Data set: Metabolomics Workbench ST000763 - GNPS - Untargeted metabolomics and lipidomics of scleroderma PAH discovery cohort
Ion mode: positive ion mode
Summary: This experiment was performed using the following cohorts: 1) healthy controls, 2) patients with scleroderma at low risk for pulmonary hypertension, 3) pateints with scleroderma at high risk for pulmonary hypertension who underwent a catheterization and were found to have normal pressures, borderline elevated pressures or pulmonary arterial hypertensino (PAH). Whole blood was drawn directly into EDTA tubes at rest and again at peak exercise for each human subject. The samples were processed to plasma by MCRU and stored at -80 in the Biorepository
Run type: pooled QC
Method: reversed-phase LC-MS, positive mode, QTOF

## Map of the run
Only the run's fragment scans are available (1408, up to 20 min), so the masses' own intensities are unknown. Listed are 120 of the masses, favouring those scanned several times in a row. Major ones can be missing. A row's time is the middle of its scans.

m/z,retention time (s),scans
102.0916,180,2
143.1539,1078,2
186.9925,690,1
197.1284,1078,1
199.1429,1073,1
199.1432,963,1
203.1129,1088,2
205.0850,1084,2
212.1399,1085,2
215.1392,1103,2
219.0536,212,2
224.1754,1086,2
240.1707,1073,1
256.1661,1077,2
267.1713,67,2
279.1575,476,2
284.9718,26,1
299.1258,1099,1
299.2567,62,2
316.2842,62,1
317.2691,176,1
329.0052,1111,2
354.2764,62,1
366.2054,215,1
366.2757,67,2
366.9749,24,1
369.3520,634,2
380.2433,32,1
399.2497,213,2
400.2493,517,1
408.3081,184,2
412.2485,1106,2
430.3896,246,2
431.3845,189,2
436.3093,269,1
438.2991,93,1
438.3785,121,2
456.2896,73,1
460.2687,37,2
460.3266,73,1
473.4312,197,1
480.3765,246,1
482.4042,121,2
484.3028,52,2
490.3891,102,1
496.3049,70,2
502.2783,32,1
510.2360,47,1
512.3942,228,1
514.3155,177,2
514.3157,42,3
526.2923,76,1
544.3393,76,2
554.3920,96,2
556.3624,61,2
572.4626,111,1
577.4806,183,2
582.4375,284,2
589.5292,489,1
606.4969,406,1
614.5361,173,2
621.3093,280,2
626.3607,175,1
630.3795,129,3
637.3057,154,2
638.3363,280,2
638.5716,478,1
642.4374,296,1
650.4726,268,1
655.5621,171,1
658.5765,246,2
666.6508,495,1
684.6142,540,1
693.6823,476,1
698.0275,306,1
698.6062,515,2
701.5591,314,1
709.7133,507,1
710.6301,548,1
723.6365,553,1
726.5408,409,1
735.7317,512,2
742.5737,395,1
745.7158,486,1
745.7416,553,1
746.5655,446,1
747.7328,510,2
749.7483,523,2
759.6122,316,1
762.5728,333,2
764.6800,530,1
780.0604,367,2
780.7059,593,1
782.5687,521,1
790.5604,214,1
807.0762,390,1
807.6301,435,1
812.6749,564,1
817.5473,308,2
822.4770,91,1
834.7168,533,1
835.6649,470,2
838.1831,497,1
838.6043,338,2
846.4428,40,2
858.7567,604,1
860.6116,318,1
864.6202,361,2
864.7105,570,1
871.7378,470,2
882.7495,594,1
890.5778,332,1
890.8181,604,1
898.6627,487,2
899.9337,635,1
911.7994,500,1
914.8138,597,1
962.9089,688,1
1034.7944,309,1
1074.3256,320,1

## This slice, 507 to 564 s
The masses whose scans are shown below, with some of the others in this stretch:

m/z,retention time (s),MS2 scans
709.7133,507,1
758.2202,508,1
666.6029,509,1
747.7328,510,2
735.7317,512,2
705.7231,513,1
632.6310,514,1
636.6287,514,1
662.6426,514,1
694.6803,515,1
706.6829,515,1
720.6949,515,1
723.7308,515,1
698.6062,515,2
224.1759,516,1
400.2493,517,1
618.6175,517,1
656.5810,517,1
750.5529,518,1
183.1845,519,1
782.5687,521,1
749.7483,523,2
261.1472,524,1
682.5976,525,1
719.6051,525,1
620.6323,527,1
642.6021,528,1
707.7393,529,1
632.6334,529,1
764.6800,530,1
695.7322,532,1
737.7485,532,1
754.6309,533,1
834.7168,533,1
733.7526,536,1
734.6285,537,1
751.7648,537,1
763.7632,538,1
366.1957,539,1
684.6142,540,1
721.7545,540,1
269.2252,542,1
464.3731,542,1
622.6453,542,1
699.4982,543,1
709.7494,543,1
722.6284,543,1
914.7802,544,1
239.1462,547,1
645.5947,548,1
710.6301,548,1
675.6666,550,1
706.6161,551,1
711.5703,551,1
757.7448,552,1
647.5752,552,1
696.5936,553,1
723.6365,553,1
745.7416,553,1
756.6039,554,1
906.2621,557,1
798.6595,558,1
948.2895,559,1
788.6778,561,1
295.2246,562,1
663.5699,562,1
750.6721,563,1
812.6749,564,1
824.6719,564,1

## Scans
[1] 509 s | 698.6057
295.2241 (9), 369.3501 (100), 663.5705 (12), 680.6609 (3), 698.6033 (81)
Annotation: Ion C45H80NO4+, likely [M+NH4]+ of C45H76O4; structure open. Class: Steroids and steroid derivatives.
Assigned peaks: m/z 369.3501 C27H45+ | m/z 663.5705 C45H75O3+ | m/z 698.6033 C45H80NO4+ (precursor)

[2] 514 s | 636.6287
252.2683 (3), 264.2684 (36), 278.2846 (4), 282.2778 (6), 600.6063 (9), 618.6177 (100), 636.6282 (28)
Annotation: Cer 18:1;O2/23:0, C41H81NO3, [M+H]+; ceramide by its class-specific fragments. Double-bond positions are not determined.
Assigned peaks: m/z 264.2684 C18H34N+ | m/z 278.2846 C19H36N+ | m/z 282.2778 C18H36NO+ | m/z 600.6063 C41H78NO+ | m/z 618.6177 C41H80NO2+ | m/z 636.6282 C41H82NO3+ (precursor)

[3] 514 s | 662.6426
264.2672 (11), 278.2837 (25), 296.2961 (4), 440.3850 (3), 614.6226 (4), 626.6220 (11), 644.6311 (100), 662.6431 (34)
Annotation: The ion is C43H84NO3+. Class: Sphingolipids.
Assigned peaks: m/z 264.2672 C18H34N+ | m/z 278.2837 C19H36N+ | m/z 626.6220 C43H80NO+ | m/z 644.6311 C43H82NO2+ | m/z 662.6431 C43H84NO3+ (precursor)

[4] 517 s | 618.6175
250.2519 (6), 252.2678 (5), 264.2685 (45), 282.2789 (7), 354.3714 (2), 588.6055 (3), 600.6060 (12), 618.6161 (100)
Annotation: Comes out with scan 2, and the two masses fit one molecule, C41H81NO3, as [M+H]+ there and [M+H-H2O]+ here. So this ion is probably C41H80NO2+.
Assigned peaks: m/z 250.2519 C17H32N+ | m/z 252.2678 C17H34N+ | m/z 264.2685 C18H34N+ | m/z 282.2789 C18H36NO+ | m/z 588.6055 C40H78NO+ | m/z 600.6060 C41H78NO+ | m/z 618.6161 C41H80NO2+ (precursor)

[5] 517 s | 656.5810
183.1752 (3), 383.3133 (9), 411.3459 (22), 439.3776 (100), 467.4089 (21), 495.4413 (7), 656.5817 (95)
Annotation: Level 3: TG 36:0 | C39H74O6 | [M+NH4]+. Sum composition; the individual chains are not resolved.
Assigned peaks: m/z 383.3133 C23H43O4+ | m/z 411.3459 C25H47O4+ | m/z 439.3776 C27H51O4+ | m/z 467.4089 C29H55O4+ | m/z 495.4413 C31H59O4+ | m/z 656.5817 C39H78NO6+ (precursor)

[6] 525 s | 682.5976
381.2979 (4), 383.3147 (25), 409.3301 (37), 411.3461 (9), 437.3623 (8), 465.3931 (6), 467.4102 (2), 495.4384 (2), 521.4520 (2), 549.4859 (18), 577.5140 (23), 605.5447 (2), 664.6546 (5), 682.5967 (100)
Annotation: triacylglycerol; TG 38:1; C41H76O6; [M+NH4]+. Only the total of carbons and double bonds is known.
Assigned peaks: m/z 381.2979 C23H41O4+ | m/z 383.3147 C23H43O4+ | m/z 409.3301 C25H45O4+ | m/z 411.3461 C25H47O4+ | m/z 437.3623 C27H49O4+ | m/z 465.3931 C29H53O4+ | m/z 467.4102 C29H55O4+ | m/z 495.4384 C31H59O4+ | m/z 549.4859 C35H65O4+ | m/z 682.5967 C41H80NO6+ (precursor)

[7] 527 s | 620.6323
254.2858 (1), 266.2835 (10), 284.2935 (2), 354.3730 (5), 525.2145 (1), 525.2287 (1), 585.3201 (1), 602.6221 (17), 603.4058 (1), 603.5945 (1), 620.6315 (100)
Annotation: The ion is C41H82NO2+. Class: Sphingolipids.
Assigned peaks: m/z 254.2858 C17H36N+ | m/z 266.2835 C18H36N+ | m/z 284.2935 C18H38NO+ | m/z 354.3730 C23H48NO+ | m/z 602.6221 C41H80NO+ | m/z 620.6315 C41H82NO2+ (precursor)

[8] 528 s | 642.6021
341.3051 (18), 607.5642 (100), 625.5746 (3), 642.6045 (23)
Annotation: Ion formula probably C39H80NO5+.
Assigned peaks: m/z 341.3051 C21H41O3+ | m/z 607.5642 C39H75O4+ | m/z 642.6045 C39H80NO5+ (precursor)

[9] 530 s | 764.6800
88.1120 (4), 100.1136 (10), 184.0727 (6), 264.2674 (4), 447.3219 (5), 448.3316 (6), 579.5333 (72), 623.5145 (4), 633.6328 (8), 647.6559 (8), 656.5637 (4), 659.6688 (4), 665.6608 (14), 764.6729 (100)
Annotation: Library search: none. Formula: undetermined. By mass alone: 88.1120 C5H14N+.

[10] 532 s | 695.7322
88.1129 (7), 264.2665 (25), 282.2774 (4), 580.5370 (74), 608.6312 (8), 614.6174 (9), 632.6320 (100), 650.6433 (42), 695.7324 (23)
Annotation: Likely inorganic or metal-containing ion.

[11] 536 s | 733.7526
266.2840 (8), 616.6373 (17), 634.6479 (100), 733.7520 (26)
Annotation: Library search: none. Ranked ion formulas (unconfirmed): C48H97N2O2+, score 0.80. If C48H97N2O2+: assigned product ions: 634.6479 C42H84NO2+, 616.6373 C42H82NO+, 266.2840 C18H36N+.

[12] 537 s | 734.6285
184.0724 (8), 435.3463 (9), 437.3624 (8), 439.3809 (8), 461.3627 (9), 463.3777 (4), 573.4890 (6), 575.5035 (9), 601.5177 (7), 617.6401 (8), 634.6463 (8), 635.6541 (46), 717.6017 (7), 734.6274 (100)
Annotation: The ion is C45H84NO6+. Class: Glycerolipids.
Assigned peaks: m/z 435.3463 C27H47O4+ | m/z 437.3624 C27H49O4+ | m/z 439.3809 C27H51O4+ | m/z 461.3627 C29H49O4+ | m/z 463.3777 C29H51O4+ | m/z 573.4890 C37H65O4+ | m/z 575.5035 C37H67O4+ | m/z 601.5177 C39H69O4+ | m/z 634.6463 C42H84NO2+ | m/z 717.6017 C45H81O6+ | m/z 734.6274 C45H84NO6+ (precursor)

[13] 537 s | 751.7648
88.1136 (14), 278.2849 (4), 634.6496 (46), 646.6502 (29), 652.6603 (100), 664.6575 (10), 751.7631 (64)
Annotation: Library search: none. Ranked ion formulas (unconfirmed): C48H99N2O3+, score 0.15.

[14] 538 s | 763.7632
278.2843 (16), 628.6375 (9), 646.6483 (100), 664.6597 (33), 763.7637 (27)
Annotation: Ion C49H99N2O3+, likely [M+NH4]+ of C49H95NO3; structure open.
Assigned peaks: m/z 278.2843 C19H36N+ | m/z 646.6483 C43H84NO2+ | m/z 664.6597 C43H86NO3+ | m/z 763.7637 C49H99N2O3+ (precursor)

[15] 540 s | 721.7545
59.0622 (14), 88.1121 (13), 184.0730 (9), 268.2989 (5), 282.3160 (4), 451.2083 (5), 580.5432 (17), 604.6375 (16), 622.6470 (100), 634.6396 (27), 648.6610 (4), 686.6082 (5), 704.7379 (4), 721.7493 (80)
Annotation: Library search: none. Ranked ion formulas (unconfirmed): C47H97N2O2+, score 0.36. By mass alone: 88.1121 C5H14N+.

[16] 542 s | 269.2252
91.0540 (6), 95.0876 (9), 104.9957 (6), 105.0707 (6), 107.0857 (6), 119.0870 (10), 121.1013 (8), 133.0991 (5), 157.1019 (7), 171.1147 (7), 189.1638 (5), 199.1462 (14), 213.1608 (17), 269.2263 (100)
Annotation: Ion formula probably C20H29+.

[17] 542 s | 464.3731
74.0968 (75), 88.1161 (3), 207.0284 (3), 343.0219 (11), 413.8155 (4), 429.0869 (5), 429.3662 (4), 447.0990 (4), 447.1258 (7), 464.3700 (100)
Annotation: Ion formula probably C28H50NO4+. A better scan would help confirm this.
Assigned peaks: m/z 74.0968 C4H12N+ | m/z 464.3700 C28H50NO4+ (precursor)

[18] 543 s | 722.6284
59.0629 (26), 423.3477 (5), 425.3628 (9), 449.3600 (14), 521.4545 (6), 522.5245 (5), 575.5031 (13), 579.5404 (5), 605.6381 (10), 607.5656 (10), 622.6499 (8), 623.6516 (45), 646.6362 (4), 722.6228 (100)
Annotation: triacylglycerol; TG 41:2; C44H80O6; [M+NH4]+.
Assigned peaks: m/z 423.3477 C26H47O4+ | m/z 425.3628 C26H49O4+ | m/z 449.3600 C28H49O4+ | m/z 521.4545 C33H61O4+ | m/z 522.5245 C34H68NO2+ | m/z 575.5031 C37H67O4+ | m/z 607.5656 C39H75O4+ | m/z 622.6499 C41H84NO2+ | m/z 722.6228 C44H84NO6+ (precursor)

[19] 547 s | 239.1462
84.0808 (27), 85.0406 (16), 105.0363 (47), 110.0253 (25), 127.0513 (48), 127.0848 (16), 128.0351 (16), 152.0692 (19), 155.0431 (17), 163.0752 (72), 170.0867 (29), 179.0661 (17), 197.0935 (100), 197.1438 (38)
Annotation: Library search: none. Formula: undetermined. By mass alone: 84.0808 C5H10N+. Possible markers: 84.0808 (lysine or pipecolate immonium).

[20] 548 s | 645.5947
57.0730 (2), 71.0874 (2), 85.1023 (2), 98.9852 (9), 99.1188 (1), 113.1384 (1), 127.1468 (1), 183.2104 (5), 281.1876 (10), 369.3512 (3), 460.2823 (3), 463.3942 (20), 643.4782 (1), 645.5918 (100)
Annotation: Ion C39H82O4P+, likely [M+H]+ of C39H81O4P; structure open. Class: Organic phosphoric acids and derivatives.
Assigned peaks: m/z 85.1023 C6H13+ | m/z 98.9852 H4O4P+ | m/z 127.1468 C9H19+ | m/z 183.2104 C13H27+ | m/z 281.1876 C13H30O4P+ | m/z 463.3942 C26H56O4P+ | m/z 645.5918 C39H82O4P+ (precursor)
Structure candidates for C39H81O4P [M+H]+, most likely first: tritridecyl phosphate, CCCCCCCCCCCCCOP(=O)(OCCCCCCCCCCCCC)OCCCCCCCCCCCCC (0.13) | tris(11-methyldodecyl) phosphate, CC(C)CCCCCCCCCCOP(=O)(OCCCCCCCCCCC(C)C)OCCCCCCCCCCC(C)C (0.11) | tris(10,10-dimethylundecyl) phosphate, CC(C)(C)CCCCCCCCCOP(=O)(OCCCCCCCCCC(C)(C)C)OCCCCCCCCCC(C)(C)C (0.11) | tris(2,3,3-trimethyldecan-2-yl) phosphate, CCCCCCCC(C)(C)C(C)(C)OP(=O)(OC(C)(C)C(C)(C)CCCCCCC)OC(C)(C)C(C)(C)CCCCCCC (0.04) | not listed (0.61)

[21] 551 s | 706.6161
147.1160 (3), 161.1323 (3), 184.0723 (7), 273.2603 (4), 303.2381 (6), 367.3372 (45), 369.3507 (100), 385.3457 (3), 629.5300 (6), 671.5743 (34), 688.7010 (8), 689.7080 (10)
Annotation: Lipid CE 20:4;O (C47H76O3, [M+NH4]+); chains and positions are not fixed.
Assigned peaks: m/z 367.3372 C27H43+ | m/z 369.3507 C27H45+ | m/z 629.5300 C44H69O2+ | m/z 671.5743 C47H75O2+

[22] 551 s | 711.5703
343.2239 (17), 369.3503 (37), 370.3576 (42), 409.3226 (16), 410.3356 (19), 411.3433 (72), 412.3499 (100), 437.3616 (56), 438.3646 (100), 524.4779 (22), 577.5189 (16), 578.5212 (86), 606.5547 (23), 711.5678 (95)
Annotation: Appears at about the same time as scan 21, and the two masses fit one molecule, C47H76O3, as [M+NH4]+ there and [M+Na]+ here. So this ion is probably C47H76NaO3+.

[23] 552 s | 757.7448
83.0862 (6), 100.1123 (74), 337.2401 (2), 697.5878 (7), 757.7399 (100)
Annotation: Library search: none. Formula: undetermined. By mass alone: 100.1123 C6H14N+, 83.0862 C6H11+.

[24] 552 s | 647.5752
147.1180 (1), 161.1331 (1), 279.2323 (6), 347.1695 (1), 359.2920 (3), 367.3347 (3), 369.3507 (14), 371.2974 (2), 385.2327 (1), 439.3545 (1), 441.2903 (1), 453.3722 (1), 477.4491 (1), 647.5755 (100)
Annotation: A weak lead: CE 18:3, C45H74O2, [M+H]+.
Assigned peaks: m/z 161.1331 C12H17+ | m/z 279.2323 C18H31O2+ | m/z 359.2920 C24H39O2+ | m/z 367.3347 C27H43+ | m/z 369.3507 C27H45+ | m/z 439.3545 C30H47O2+ | m/z 453.3722 C31H49O2+ | m/z 647.5755 C45H75O2+ (precursor)

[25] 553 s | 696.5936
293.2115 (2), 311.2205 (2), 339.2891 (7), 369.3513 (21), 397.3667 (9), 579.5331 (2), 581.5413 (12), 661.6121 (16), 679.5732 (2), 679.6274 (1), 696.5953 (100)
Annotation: Ion formula probably C45H78NO4+.
Assigned peaks: m/z 293.2115 C18H29O3+ | m/z 311.2205 C18H31O4+ | m/z 339.2891 C21H39O3+ | m/z 369.3513 C27H45+ | m/z 397.3667 C25H49O3+ | m/z 579.5331 C37H71O4+ | m/z 696.5953 C45H78NO4+ (precursor)

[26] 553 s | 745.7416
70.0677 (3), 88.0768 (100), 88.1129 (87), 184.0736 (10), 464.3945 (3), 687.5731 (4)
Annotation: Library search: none. Formula: undetermined. By mass alone: 88.1129 C5H14N+, 88.0768 C4H10NO+.

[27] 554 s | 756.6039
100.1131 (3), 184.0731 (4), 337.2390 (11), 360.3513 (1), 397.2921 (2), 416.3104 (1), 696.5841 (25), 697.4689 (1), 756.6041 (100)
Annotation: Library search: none. Formula: undetermined. Neutral losses: C2H4O2 to 696.5841. By mass alone: 100.1131 C6H14N+.

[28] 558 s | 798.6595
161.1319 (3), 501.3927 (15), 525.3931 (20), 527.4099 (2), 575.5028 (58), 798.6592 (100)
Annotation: Ion formula probably C50H88NO6+.
Assigned peaks: m/z 161.1319 C12H17+ | m/z 501.3927 C32H53O4+ | m/z 525.3931 C34H53O4+ | m/z 527.4099 C34H55O4+ | m/z 575.5028 C37H67O4+ | m/z 798.6592 C50H88NO6+ (precursor)

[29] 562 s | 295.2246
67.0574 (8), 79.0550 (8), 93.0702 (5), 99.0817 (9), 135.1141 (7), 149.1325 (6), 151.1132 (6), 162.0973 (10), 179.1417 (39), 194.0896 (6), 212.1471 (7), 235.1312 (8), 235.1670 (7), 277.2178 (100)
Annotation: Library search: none. Ranked ion formulas (unconfirmed): C18H31O3+, score 0.84. If right, neutral C18H30O3, [M+H]+. If C18H31O3+: assigned product ions: 277.2178 C18H29O2+, 179.1417 C12H19O+, 149.1325 C11H17+, 93.0702 C7H9+, 79.0550 C6H7+.

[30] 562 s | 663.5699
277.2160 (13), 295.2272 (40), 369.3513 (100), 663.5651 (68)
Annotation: Ion C45H75O3+, likely [M+H]+ of C45H74O3; structure open. Class: Steroids and steroid derivatives.
Assigned peaks: m/z 277.2160 C18H29O2+ | m/z 295.2272 C18H31O3+ | m/z 369.3513 C27H45+ | m/z 663.5651 C45H75O3+ (precursor)
Structure candidates for C45H74O3 [M+H]+, most likely first: CCCCCc1oc(CCCCCCC(=O)OC2CCC3(C)C(=CCC4C3CCC3(C)C(C(C)CCCC(C)C)CCC43)C2)c(C)c1C (0.14) | not listed (0.86)

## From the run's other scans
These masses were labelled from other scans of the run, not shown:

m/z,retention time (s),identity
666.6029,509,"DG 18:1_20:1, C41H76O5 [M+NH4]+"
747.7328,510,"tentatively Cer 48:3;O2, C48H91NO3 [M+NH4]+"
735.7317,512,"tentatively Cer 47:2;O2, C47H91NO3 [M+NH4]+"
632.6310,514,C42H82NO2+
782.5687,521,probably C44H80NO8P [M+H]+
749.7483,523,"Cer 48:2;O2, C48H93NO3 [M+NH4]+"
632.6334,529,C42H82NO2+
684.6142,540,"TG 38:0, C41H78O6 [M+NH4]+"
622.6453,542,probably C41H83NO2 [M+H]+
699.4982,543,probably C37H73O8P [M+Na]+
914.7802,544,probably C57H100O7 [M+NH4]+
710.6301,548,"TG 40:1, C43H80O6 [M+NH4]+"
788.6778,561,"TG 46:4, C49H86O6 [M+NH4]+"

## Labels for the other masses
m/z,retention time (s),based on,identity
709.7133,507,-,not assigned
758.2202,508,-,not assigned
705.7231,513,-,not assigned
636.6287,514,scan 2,"Cer 18:1;O2/23:0, C41H81NO3 [M+H]+"
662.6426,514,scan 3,C43H84NO3+
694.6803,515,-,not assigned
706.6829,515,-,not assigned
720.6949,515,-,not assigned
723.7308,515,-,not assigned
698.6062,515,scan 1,probably C45H76O4 [M+NH4]+
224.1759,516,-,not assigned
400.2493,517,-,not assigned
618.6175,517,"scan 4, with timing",probably [M+H-H2O]+ of the molecule that gives 636.6287 (Cer 18:1;O2/23:0)
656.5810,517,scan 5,"TG 36:0, C39H74O6 [M+NH4]+"
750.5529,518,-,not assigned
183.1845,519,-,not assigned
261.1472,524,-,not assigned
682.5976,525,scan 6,"TG 38:1, C41H76O6 [M+NH4]+"
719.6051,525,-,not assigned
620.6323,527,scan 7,C41H82NO2+
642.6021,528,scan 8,tentatively C39H80NO5+
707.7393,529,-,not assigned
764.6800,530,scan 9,not assigned
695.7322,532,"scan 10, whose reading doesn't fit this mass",not assigned
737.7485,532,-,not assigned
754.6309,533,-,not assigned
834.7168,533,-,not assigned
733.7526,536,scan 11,not assigned
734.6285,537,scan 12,C45H84NO6+
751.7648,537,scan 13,not assigned
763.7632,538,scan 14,probably C49H95NO3 [M+NH4]+
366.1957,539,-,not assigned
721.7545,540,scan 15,not assigned
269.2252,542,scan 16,tentatively C20H29+
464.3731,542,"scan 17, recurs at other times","tentatively C28H50NO4+ (perhaps background, or a peak's tail)"
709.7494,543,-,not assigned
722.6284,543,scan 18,"TG 41:2, C44H80O6 [M+NH4]+"
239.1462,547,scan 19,not assigned
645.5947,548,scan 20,probably C39H81O4P [M+H]+
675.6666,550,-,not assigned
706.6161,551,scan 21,"CE 20:4;O, C47H76O3 [M+NH4]+"
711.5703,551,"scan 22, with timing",probably [M+Na]+ of the molecule that gives 706.6161 (CE 20:4;O)
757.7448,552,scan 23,not assigned
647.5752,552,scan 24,"tentatively CE 18:3, C45H74O2 [M+H]+"
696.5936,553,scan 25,tentatively C45H78NO4+
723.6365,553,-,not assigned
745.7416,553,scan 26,not assigned
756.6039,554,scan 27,not assigned
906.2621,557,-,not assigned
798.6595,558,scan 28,tentatively C50H88NO6+
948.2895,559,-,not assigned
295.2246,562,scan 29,not assigned
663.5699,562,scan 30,probably C45H74O3 [M+H]+
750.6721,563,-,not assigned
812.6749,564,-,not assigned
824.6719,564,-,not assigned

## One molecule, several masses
- At 514 s, 2 masses probably come from one molecule, Cer 18:1;O2/23:0 (C41H81NO3): 636.6287 [M+H]+ and 618.6175 [M+H-H2O]+.
- At 551 s, 2 masses probably come from one molecule, CE 20:4;O (C47H76O3): 706.6161 [M+NH4]+ and 711.5703 [M+Na]+.